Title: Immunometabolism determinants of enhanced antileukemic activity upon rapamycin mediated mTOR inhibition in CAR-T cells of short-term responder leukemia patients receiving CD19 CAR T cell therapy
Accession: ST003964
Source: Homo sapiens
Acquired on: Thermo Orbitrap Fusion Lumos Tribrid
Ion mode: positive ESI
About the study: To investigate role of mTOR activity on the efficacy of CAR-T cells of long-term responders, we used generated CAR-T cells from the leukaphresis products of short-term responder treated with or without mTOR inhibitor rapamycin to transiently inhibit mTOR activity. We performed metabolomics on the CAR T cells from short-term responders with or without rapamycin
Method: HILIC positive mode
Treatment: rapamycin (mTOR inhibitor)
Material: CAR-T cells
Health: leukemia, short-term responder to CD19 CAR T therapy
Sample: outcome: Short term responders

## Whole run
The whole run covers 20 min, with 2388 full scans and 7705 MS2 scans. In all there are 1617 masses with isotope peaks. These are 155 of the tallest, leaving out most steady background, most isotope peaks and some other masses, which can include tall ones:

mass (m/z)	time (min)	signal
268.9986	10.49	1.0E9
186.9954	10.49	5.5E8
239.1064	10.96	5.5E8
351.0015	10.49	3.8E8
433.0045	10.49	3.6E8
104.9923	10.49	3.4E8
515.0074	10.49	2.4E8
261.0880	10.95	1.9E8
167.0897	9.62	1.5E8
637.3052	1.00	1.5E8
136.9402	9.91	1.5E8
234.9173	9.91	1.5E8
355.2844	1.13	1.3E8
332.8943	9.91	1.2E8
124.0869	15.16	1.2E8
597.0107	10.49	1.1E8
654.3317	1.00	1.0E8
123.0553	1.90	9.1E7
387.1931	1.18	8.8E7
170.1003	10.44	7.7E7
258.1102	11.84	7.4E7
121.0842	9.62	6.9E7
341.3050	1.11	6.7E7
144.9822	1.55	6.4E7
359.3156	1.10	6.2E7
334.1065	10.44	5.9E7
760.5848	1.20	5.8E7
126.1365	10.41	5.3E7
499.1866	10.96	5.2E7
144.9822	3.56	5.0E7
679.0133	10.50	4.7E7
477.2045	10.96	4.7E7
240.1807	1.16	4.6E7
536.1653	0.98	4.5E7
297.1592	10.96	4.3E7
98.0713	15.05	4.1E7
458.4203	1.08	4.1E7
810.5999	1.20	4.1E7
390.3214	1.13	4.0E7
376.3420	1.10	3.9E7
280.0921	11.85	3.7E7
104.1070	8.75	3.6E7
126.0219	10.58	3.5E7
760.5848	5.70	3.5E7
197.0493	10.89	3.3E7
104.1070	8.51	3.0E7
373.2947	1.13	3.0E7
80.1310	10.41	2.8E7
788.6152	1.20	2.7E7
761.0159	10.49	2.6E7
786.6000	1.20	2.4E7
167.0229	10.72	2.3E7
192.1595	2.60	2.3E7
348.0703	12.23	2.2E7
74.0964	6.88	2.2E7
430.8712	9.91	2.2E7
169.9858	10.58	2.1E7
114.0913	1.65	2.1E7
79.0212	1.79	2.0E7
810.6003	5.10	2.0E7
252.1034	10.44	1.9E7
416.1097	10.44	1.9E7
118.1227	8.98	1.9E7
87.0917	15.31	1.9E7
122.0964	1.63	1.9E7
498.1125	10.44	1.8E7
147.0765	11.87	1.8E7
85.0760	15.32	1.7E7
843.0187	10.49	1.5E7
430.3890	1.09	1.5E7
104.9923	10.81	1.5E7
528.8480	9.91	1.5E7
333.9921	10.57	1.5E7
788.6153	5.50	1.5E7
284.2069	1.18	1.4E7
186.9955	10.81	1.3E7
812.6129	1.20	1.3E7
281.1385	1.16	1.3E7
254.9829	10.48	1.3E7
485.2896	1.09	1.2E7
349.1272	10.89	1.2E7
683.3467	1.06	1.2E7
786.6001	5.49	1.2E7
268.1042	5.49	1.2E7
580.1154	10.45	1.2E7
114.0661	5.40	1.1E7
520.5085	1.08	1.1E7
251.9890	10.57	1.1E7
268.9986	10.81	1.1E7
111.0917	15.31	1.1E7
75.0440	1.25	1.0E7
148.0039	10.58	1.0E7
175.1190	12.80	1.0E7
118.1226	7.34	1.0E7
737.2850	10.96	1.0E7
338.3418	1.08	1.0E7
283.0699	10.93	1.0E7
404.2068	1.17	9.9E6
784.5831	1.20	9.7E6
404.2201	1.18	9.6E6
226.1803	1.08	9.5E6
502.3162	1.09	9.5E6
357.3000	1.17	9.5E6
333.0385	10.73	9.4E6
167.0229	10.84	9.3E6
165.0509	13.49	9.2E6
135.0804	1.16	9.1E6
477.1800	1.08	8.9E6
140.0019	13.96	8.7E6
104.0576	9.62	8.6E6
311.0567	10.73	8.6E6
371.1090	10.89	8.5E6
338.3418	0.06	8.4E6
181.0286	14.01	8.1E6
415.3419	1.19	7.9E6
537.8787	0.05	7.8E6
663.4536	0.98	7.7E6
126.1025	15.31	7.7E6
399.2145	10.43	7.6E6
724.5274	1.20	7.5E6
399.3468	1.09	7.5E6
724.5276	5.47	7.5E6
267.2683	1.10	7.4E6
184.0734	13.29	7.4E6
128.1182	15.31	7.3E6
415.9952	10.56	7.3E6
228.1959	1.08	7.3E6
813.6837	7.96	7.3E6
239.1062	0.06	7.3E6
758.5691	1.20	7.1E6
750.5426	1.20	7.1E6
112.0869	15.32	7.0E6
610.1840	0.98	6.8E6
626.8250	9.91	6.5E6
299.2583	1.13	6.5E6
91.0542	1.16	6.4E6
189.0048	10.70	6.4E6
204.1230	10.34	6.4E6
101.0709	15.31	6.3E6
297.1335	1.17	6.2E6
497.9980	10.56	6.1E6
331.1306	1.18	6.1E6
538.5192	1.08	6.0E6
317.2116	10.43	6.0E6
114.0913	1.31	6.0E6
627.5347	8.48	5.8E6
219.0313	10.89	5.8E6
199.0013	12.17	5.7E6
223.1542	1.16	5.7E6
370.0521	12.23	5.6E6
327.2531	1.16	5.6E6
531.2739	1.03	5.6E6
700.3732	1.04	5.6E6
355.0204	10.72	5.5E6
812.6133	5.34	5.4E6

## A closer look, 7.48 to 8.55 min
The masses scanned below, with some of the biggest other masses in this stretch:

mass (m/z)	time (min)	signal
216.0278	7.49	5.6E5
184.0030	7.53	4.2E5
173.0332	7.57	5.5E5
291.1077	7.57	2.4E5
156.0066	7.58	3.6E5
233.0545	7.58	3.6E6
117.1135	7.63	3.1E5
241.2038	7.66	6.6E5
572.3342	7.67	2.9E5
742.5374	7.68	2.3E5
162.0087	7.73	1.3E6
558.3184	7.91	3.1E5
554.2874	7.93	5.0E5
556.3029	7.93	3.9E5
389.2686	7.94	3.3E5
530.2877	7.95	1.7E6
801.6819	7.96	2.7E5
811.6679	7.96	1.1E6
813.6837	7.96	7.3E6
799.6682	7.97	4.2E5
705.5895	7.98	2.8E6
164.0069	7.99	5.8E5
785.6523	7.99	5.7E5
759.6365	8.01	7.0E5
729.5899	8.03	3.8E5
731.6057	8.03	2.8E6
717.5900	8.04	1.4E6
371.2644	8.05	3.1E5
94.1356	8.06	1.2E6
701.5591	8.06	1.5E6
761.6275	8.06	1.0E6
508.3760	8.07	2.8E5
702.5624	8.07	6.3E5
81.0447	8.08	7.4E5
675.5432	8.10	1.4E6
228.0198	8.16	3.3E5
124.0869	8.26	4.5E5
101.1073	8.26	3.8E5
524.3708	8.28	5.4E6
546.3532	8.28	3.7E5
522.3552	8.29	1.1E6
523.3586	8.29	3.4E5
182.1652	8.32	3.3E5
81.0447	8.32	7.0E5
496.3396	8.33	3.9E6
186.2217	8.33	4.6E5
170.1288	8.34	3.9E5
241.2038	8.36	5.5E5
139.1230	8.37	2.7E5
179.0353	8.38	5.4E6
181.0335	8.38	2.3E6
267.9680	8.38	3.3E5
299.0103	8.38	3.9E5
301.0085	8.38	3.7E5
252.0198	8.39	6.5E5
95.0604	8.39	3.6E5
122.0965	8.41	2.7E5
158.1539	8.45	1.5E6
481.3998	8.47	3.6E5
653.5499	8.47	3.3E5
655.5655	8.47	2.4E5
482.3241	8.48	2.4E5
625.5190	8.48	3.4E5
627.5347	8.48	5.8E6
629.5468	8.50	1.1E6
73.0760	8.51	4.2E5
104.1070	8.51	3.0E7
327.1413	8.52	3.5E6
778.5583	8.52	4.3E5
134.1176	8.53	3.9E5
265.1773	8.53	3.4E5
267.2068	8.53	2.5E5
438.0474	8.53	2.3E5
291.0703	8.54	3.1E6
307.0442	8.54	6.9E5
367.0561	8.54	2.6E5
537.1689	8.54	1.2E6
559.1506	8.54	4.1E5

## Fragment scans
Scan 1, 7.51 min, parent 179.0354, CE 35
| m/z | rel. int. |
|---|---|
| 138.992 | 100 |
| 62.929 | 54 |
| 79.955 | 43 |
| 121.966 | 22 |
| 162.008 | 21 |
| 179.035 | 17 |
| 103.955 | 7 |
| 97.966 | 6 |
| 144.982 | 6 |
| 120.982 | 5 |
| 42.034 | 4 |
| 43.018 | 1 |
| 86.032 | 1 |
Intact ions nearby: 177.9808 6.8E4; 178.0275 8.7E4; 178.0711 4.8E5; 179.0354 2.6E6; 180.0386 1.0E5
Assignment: Likely inorganic or metal-containing ion. Estimated probability 0.80.

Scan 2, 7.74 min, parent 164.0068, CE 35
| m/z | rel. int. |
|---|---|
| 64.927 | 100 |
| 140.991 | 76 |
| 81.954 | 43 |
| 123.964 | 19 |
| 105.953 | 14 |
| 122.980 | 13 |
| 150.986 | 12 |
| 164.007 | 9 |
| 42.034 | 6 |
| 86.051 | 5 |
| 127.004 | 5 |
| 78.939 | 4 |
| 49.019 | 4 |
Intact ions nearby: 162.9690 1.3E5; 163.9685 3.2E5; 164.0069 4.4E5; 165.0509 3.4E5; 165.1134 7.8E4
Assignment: Likely inorganic or metal-containing ion. Estimated probability 0.80.

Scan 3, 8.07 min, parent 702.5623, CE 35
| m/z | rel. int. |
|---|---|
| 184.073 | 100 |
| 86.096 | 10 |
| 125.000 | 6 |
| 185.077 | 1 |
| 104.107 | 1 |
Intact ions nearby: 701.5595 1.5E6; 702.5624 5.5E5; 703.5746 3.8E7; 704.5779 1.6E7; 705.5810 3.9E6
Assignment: Lipid SM 34:2;O2 (C39H77N2O6P, [M+H]+); chains and positions are not fixed. The selected precursor is its M+1 isotope peak. Estimated probability 0.91.

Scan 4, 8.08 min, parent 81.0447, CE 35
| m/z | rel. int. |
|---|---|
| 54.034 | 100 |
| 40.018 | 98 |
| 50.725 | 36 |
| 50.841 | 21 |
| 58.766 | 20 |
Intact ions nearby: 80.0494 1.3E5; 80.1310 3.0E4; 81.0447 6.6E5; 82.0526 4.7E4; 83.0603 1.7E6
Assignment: The ion is C4H5N2+. Estimated probability 0.99.
Assigned peaks: 40.018 C2H2N+ | 54.034 C3H4N+

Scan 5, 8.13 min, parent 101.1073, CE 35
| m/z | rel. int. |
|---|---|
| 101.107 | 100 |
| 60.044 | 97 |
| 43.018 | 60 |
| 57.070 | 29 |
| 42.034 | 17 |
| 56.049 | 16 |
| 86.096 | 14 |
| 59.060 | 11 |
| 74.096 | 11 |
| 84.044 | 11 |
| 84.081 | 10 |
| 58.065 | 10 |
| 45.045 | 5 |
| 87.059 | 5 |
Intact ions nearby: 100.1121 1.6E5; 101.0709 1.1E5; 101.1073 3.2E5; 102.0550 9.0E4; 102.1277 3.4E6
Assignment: C5H13N2+; most likely C5H12N2 as [M+H]+. No structure assigned.

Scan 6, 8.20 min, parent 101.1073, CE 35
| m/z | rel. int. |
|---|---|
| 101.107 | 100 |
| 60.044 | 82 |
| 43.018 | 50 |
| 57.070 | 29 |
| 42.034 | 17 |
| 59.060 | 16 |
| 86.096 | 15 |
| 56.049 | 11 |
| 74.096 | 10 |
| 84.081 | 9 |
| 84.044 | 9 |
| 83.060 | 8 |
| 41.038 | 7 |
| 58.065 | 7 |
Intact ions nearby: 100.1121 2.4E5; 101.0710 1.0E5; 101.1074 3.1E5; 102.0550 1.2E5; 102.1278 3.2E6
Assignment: C5H13N2+; most likely C5H12N2 as [M+H]+. No structure assigned.

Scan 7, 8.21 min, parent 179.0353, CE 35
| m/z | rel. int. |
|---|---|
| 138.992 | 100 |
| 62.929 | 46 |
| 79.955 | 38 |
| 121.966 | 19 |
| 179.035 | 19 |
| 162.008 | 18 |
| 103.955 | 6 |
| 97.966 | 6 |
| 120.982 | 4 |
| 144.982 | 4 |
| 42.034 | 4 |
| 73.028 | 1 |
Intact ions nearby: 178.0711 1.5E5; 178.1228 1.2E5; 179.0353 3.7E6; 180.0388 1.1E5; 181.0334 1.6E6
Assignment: Likely inorganic or metal-containing ion. Estimated probability 0.80.

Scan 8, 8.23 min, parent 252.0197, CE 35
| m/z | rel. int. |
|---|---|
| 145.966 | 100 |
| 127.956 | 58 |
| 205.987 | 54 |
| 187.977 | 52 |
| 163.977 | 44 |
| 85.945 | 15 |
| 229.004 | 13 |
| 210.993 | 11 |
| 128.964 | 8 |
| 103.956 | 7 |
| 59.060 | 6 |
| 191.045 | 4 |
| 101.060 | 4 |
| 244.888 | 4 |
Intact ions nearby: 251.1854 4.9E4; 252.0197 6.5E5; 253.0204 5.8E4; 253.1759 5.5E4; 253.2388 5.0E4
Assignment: Likely inorganic or metal-containing ion. Estimated probability 0.80.

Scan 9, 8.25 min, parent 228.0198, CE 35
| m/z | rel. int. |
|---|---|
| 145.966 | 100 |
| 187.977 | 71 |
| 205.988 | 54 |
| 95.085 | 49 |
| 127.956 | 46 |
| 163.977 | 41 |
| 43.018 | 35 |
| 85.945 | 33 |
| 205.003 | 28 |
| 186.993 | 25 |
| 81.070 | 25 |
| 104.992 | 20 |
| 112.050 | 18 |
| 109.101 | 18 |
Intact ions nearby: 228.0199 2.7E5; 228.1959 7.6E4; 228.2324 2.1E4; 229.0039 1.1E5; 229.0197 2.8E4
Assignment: Unassigned.

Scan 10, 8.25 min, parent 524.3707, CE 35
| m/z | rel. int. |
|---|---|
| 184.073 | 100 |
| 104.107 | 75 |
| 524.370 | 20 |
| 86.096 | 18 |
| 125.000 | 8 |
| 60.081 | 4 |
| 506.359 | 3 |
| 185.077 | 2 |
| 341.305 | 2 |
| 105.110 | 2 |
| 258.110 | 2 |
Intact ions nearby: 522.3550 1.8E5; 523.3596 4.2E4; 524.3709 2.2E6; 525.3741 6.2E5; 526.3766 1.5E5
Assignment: Fragments are those of a lysophosphatidylcholine. Mass fits LPC 18:0, C26H54NO7P, as [M+H]+.
Assigned peaks: 60.081 C3H10N+ | 86.096 C5H12N+ | 104.107 C5H14NO+ | 125.000 C2H6O4P+ | 184.073 C5H15NO4P+ | 524.370 C26H55NO7P+ precursor

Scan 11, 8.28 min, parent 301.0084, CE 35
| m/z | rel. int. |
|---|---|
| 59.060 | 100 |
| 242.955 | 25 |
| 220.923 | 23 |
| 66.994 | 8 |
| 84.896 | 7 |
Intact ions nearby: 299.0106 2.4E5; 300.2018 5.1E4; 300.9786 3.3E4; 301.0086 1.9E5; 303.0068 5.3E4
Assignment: By mass alone: 59.060 C2H7N2+. Tentative formulas, best first: C13H10BrN4+, score 0.26.

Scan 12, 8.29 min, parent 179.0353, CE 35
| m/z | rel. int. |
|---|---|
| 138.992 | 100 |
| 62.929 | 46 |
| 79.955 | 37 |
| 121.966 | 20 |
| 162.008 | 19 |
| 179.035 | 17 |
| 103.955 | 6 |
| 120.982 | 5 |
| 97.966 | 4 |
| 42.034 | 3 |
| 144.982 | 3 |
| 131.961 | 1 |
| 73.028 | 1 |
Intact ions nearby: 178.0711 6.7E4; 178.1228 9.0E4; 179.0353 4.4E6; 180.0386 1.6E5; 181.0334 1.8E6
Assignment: Likely inorganic or metal-containing ion. Estimated probability 0.80.

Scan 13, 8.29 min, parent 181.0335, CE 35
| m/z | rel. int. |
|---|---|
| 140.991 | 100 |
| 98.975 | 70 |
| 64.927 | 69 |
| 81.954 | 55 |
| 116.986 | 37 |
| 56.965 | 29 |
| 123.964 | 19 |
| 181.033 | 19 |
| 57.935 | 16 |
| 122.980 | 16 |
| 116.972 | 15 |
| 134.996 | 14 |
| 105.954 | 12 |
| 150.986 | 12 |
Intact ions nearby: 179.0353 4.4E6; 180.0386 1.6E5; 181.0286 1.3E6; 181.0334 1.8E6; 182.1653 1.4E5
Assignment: Likely inorganic or metal-containing ion. Estimated probability 0.80.

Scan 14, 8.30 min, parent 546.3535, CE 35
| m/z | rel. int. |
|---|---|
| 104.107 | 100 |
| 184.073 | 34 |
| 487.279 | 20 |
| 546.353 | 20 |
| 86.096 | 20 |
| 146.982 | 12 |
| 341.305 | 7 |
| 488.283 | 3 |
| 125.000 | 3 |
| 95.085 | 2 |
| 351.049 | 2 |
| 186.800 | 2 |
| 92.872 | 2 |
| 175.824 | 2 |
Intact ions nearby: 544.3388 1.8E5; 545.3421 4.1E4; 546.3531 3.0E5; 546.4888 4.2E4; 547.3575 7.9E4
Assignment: Appears at about the same time as scan 10, and the two masses fit one molecule, C26H54NO7P, as [M+H]+ there and [M+Na]+ here. So this ion is probably C26H54NNaO7P+.
Assigned peaks: 86.096 C5H12N+ | 104.107 C5H14NO+ | 146.982 C2H5NaO4P+ | 341.305 C21H41O3+ | 487.279 C23H45NaO7P+ | 546.353 C26H54NNaO7P+ precursor

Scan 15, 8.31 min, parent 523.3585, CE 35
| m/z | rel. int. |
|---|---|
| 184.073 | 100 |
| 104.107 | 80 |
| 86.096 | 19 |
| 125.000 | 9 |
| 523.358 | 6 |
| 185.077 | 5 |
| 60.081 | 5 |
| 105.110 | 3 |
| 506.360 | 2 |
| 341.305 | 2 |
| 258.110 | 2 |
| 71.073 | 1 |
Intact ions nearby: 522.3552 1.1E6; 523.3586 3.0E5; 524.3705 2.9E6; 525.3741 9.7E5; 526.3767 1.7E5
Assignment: The ion is C26H53NO7P+. Estimated probability 0.98. Class: Glycerophospholipids. The selected precursor is its M+1 isotope peak.

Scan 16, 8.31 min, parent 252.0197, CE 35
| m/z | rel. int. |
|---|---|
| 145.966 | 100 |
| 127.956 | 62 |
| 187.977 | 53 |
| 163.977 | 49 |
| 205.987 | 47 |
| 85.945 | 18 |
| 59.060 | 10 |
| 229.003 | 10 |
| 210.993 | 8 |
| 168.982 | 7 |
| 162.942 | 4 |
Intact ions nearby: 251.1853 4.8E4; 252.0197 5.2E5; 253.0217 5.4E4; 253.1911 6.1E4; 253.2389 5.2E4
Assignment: Likely inorganic or metal-containing ion. Estimated probability 0.80.

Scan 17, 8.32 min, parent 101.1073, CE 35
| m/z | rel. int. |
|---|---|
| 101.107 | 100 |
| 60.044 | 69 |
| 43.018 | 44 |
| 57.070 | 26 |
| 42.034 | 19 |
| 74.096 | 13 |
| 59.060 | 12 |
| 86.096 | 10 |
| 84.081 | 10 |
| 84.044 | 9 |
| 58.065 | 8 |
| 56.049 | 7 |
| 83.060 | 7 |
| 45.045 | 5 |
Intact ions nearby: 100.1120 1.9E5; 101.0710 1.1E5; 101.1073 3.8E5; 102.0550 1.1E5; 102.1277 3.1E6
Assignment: C5H13N2+; most likely C5H12N2 as [M+H]+. No structure assigned.

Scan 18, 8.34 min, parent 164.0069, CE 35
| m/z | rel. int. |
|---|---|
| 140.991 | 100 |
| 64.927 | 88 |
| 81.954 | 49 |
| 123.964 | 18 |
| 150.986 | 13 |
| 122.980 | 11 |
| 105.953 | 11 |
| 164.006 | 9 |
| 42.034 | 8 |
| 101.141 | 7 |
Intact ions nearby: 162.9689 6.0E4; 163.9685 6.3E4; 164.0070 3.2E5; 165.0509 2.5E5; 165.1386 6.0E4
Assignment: Likely inorganic or metal-containing ion. Estimated probability 0.80.

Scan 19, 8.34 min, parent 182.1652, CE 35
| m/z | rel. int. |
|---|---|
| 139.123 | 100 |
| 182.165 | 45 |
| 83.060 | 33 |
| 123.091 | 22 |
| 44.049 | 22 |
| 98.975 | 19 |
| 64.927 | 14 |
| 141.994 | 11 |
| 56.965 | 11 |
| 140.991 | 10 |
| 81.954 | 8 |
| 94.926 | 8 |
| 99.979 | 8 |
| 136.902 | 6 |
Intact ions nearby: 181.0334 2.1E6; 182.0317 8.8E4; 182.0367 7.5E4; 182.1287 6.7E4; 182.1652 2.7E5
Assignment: Tentative composition C10H20N3+. Estimated probability 0.87.
Assigned peaks: 44.049 C2H6N+ | 83.060 C4H7N2+ | 123.091 C7H11N2+ | 139.123 C8H15N2+ | 182.165 C10H20N3+ precursor

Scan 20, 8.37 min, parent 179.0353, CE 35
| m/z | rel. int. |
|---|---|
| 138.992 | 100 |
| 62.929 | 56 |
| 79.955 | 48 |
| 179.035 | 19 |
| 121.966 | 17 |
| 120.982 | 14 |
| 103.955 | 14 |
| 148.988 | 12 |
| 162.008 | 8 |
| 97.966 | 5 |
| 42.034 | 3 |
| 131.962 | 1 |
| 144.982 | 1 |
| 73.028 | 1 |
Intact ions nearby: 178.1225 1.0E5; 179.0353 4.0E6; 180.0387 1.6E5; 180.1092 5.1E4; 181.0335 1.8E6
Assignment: Likely inorganic or metal-containing ion. A better scan would help confirm this. Estimated probability 0.78.

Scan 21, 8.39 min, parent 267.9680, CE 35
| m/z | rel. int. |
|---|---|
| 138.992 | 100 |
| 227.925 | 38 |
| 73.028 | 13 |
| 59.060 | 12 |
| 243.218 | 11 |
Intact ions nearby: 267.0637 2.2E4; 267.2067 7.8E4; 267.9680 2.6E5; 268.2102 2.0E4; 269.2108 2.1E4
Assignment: By mass alone: 59.060 C2H7N2+.

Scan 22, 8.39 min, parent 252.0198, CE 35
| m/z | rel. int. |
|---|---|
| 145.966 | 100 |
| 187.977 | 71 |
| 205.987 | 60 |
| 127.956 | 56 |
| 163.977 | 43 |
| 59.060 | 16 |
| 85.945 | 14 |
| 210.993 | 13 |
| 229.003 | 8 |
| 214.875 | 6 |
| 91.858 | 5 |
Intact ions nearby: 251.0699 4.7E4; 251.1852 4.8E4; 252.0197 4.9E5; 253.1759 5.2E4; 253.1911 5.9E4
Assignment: Likely inorganic or metal-containing ion. Estimated probability 0.80.

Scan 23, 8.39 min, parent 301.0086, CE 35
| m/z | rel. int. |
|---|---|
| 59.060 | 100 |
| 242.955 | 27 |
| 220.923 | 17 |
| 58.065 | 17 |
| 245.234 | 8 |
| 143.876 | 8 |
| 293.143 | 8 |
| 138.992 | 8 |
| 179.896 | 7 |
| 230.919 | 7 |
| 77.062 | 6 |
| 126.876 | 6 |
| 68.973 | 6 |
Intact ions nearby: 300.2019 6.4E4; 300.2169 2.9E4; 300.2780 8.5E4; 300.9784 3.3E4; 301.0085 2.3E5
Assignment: By mass alone: 59.060 C2H7N2+, 58.065 C3H8N+.

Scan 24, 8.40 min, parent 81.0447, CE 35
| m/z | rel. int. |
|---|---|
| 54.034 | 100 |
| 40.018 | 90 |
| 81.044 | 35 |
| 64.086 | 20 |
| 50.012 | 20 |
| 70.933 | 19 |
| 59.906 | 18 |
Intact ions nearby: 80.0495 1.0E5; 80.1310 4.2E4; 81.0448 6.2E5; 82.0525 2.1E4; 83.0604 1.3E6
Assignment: The ion is C4H5N2+. Estimated probability 1.00.
Assigned peaks: 40.018 C2H2N+ | 54.034 C3H4N+ | 81.044 C4H5N2+ precursor

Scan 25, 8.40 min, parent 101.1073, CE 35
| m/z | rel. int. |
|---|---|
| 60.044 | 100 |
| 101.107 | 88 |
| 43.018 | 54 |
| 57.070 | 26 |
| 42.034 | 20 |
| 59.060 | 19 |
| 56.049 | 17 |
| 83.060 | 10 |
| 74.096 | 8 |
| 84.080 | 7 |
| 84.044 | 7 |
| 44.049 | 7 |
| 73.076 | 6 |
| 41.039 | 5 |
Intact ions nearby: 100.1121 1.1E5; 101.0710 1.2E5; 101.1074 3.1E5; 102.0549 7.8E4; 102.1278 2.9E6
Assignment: C5H13N2+; most likely C5H12N2 as [M+H]+. No structure assigned.

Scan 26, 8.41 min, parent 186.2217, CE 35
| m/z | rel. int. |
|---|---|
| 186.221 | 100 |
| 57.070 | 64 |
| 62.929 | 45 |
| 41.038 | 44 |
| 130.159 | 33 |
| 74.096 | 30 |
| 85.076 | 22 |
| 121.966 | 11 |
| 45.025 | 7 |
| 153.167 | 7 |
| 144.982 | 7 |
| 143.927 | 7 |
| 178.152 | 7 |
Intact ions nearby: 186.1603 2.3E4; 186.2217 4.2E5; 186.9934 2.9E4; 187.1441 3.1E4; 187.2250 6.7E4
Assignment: The ion is C12H28N+. Estimated probability 1.00.
Assigned peaks: 41.038 C3H5+ | 57.070 C4H9+ | 74.096 C4H12N+ | 130.159 C8H20N+ | 186.221 C12H28N+ precursor

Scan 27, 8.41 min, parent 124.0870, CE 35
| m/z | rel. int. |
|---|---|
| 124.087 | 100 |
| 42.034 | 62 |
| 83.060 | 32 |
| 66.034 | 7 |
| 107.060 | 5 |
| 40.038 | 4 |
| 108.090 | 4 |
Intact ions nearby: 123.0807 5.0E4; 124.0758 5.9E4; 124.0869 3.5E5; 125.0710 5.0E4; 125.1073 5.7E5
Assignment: The ion is C6H10N3+. Estimated probability 0.98.
Assigned peaks: 42.034 C2H4N+ | 66.034 C4H4N+ | 83.060 C4H7N2+ | 107.060 C6H7N2+ | 124.087 C6H10N3+ precursor

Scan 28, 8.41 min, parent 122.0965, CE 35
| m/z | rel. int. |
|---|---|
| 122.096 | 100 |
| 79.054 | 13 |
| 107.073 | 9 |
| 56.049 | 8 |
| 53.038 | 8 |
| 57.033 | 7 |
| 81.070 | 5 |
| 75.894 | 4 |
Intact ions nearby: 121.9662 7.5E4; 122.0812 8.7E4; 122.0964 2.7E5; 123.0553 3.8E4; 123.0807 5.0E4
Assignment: The ion is C8H12N+. Estimated probability 1.00.
Assigned peaks: 53.038 C4H5+ | 56.049 C3H6N+ | 79.054 C6H7+ | 81.070 C6H9+ | 107.073 C7H9N+• | 122.096 C8H12N+ precursor

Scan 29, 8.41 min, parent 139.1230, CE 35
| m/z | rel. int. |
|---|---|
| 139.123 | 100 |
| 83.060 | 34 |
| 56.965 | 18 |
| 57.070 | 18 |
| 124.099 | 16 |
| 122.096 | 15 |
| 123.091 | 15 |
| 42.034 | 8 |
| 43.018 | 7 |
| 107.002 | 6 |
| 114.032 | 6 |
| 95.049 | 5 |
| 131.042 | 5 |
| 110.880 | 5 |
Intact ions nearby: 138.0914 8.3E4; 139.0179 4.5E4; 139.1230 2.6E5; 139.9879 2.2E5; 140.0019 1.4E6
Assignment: The ion is C8H15N2+. Another ion of the same compound would help confirm this. Estimated probability 0.98.
Assigned peaks: 42.034 C2H4N+ | 57.070 C4H9+ | 83.060 C4H7N2+ | 122.096 C8H12N+ | 123.091 C7H11N2+ | 139.123 C8H15N2+ precursor

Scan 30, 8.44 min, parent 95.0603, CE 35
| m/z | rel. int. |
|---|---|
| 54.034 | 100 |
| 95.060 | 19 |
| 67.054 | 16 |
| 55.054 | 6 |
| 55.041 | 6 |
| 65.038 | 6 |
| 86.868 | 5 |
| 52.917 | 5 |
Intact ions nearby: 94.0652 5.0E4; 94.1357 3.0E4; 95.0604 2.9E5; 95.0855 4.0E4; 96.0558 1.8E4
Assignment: The ion is C5H7N2+. Possibly formed in the source. Estimated probability 1.00.
Assigned peaks: 54.034 C3H4N+ | 55.054 C4H7+ | 95.060 C5H7N2+ precursor

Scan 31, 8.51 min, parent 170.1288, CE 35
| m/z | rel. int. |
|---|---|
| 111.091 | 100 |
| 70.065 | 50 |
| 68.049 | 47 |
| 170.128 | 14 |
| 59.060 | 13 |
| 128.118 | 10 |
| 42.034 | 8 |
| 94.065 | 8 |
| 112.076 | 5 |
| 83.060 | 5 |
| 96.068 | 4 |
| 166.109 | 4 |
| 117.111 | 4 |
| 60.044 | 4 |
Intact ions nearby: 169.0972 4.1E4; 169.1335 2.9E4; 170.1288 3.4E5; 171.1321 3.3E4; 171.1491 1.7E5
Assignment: C8H16N3O+; most likely C8H15N3O as [M+H]+. No structure assigned. Estimated probability 0.83.
Assigned peaks: 42.034 C2H4N+ | 59.060 C2H7N2+ | 68.049 C4H6N+ | 70.065 C4H8N+ | 83.060 C4H7N2+ | 94.065 C6H8N+ | 111.091 C6H11N2+ | 112.076 C6H10NO+ | 128.118 C6H14N3+ | 170.128 C8H16N3O+ precursor

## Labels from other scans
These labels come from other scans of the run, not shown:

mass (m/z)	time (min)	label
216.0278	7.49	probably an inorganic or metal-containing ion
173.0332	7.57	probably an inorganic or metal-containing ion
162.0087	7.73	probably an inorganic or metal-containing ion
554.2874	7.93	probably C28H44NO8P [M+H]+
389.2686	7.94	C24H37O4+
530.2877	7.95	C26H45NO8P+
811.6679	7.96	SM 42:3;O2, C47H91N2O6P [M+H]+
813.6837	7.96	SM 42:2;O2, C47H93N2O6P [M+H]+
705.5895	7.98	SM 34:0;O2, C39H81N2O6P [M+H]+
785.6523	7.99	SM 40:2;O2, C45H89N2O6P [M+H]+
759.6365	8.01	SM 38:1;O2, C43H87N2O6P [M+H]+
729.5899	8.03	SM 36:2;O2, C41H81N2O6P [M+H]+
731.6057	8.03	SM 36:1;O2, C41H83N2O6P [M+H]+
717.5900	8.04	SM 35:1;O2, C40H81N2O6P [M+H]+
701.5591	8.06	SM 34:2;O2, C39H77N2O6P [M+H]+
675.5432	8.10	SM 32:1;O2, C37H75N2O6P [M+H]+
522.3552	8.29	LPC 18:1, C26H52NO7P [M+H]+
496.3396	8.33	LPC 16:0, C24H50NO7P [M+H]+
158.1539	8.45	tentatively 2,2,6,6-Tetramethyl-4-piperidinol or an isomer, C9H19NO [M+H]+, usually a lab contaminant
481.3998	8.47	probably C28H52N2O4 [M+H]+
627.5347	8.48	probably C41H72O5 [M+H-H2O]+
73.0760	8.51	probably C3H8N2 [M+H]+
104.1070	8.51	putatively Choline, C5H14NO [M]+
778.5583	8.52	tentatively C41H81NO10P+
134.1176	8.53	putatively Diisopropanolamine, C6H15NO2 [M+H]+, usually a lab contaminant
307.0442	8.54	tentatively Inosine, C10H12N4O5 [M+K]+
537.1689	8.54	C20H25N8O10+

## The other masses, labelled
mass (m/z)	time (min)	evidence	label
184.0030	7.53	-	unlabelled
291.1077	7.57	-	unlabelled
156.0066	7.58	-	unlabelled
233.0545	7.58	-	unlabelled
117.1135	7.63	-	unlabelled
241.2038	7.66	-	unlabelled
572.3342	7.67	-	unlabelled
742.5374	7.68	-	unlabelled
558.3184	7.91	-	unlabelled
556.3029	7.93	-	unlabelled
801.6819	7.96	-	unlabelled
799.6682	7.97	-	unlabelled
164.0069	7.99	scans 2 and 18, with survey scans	probably an isotope peak of 162.0087
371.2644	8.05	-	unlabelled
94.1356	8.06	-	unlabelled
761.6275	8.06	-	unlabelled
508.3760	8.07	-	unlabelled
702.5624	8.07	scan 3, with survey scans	probably an isotope peak of 701.5591
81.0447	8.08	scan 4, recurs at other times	C4H5N2+ (perhaps background, or a peak's tail)
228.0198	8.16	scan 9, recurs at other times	unlabelled (perhaps background, or a peak's tail)
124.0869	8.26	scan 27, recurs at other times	C6H10N3+ (perhaps background, or a peak's tail)
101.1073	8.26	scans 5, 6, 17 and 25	probably C5H12N2 [M+H]+
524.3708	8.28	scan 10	LPC 18:0, C26H54NO7P [M+H]+
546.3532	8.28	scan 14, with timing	probably [M+Na]+ of the molecule that gives 524.3708 (LPC 18:0)
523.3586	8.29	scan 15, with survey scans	probably an isotope peak of 522.3552
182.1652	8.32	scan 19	tentatively C10H20N3+
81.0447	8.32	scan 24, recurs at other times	C4H5N2+ (perhaps background, or a peak's tail)
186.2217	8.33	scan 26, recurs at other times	C12H28N+ (perhaps background, or a peak's tail)
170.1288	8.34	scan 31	probably C8H15N3O [M+H]+
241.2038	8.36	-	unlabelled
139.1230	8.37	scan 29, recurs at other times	probably C8H15N2+ (perhaps background, or a peak's tail)
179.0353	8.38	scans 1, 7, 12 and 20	probably an inorganic or metal-containing ion
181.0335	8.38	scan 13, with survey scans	probably an isotope peak of 179.0353
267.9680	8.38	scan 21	unlabelled
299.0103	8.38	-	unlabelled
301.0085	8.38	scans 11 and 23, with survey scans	probably an isotope peak of 299.0103
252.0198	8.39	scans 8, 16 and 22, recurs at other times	probably an inorganic or metal-containing ion (perhaps background, or a peak's tail)
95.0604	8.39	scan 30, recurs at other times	C5H7N2+ (perhaps background, or a peak's tail)
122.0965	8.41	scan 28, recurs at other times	C8H12N+ (perhaps background, or a peak's tail)
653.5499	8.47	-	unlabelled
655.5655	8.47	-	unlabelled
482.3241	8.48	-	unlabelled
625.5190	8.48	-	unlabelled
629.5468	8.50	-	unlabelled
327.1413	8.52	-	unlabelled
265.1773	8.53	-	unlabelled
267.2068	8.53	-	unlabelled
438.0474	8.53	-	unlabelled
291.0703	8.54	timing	probably [M+Na]+ of the molecule that gives 307.0442 (tentatively Inosine)
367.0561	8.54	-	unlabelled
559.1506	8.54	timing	probably [2M+Na]+ of the molecule that gives 307.0442 (tentatively Inosine)

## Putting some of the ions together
- At 8.28 min, 2 masses probably come from one molecule, LPC 18:0 (C26H54NO7P): 524.3708 [M+H]+ and 546.3532 [M+Na]+.
- At 8.54 min, 3 masses probably come from one molecule, tentatively Inosine (C10H12N4O5): 307.0442 [M+K]+, 291.0703 [M+Na]+ and 559.1506 [2M+Na]+.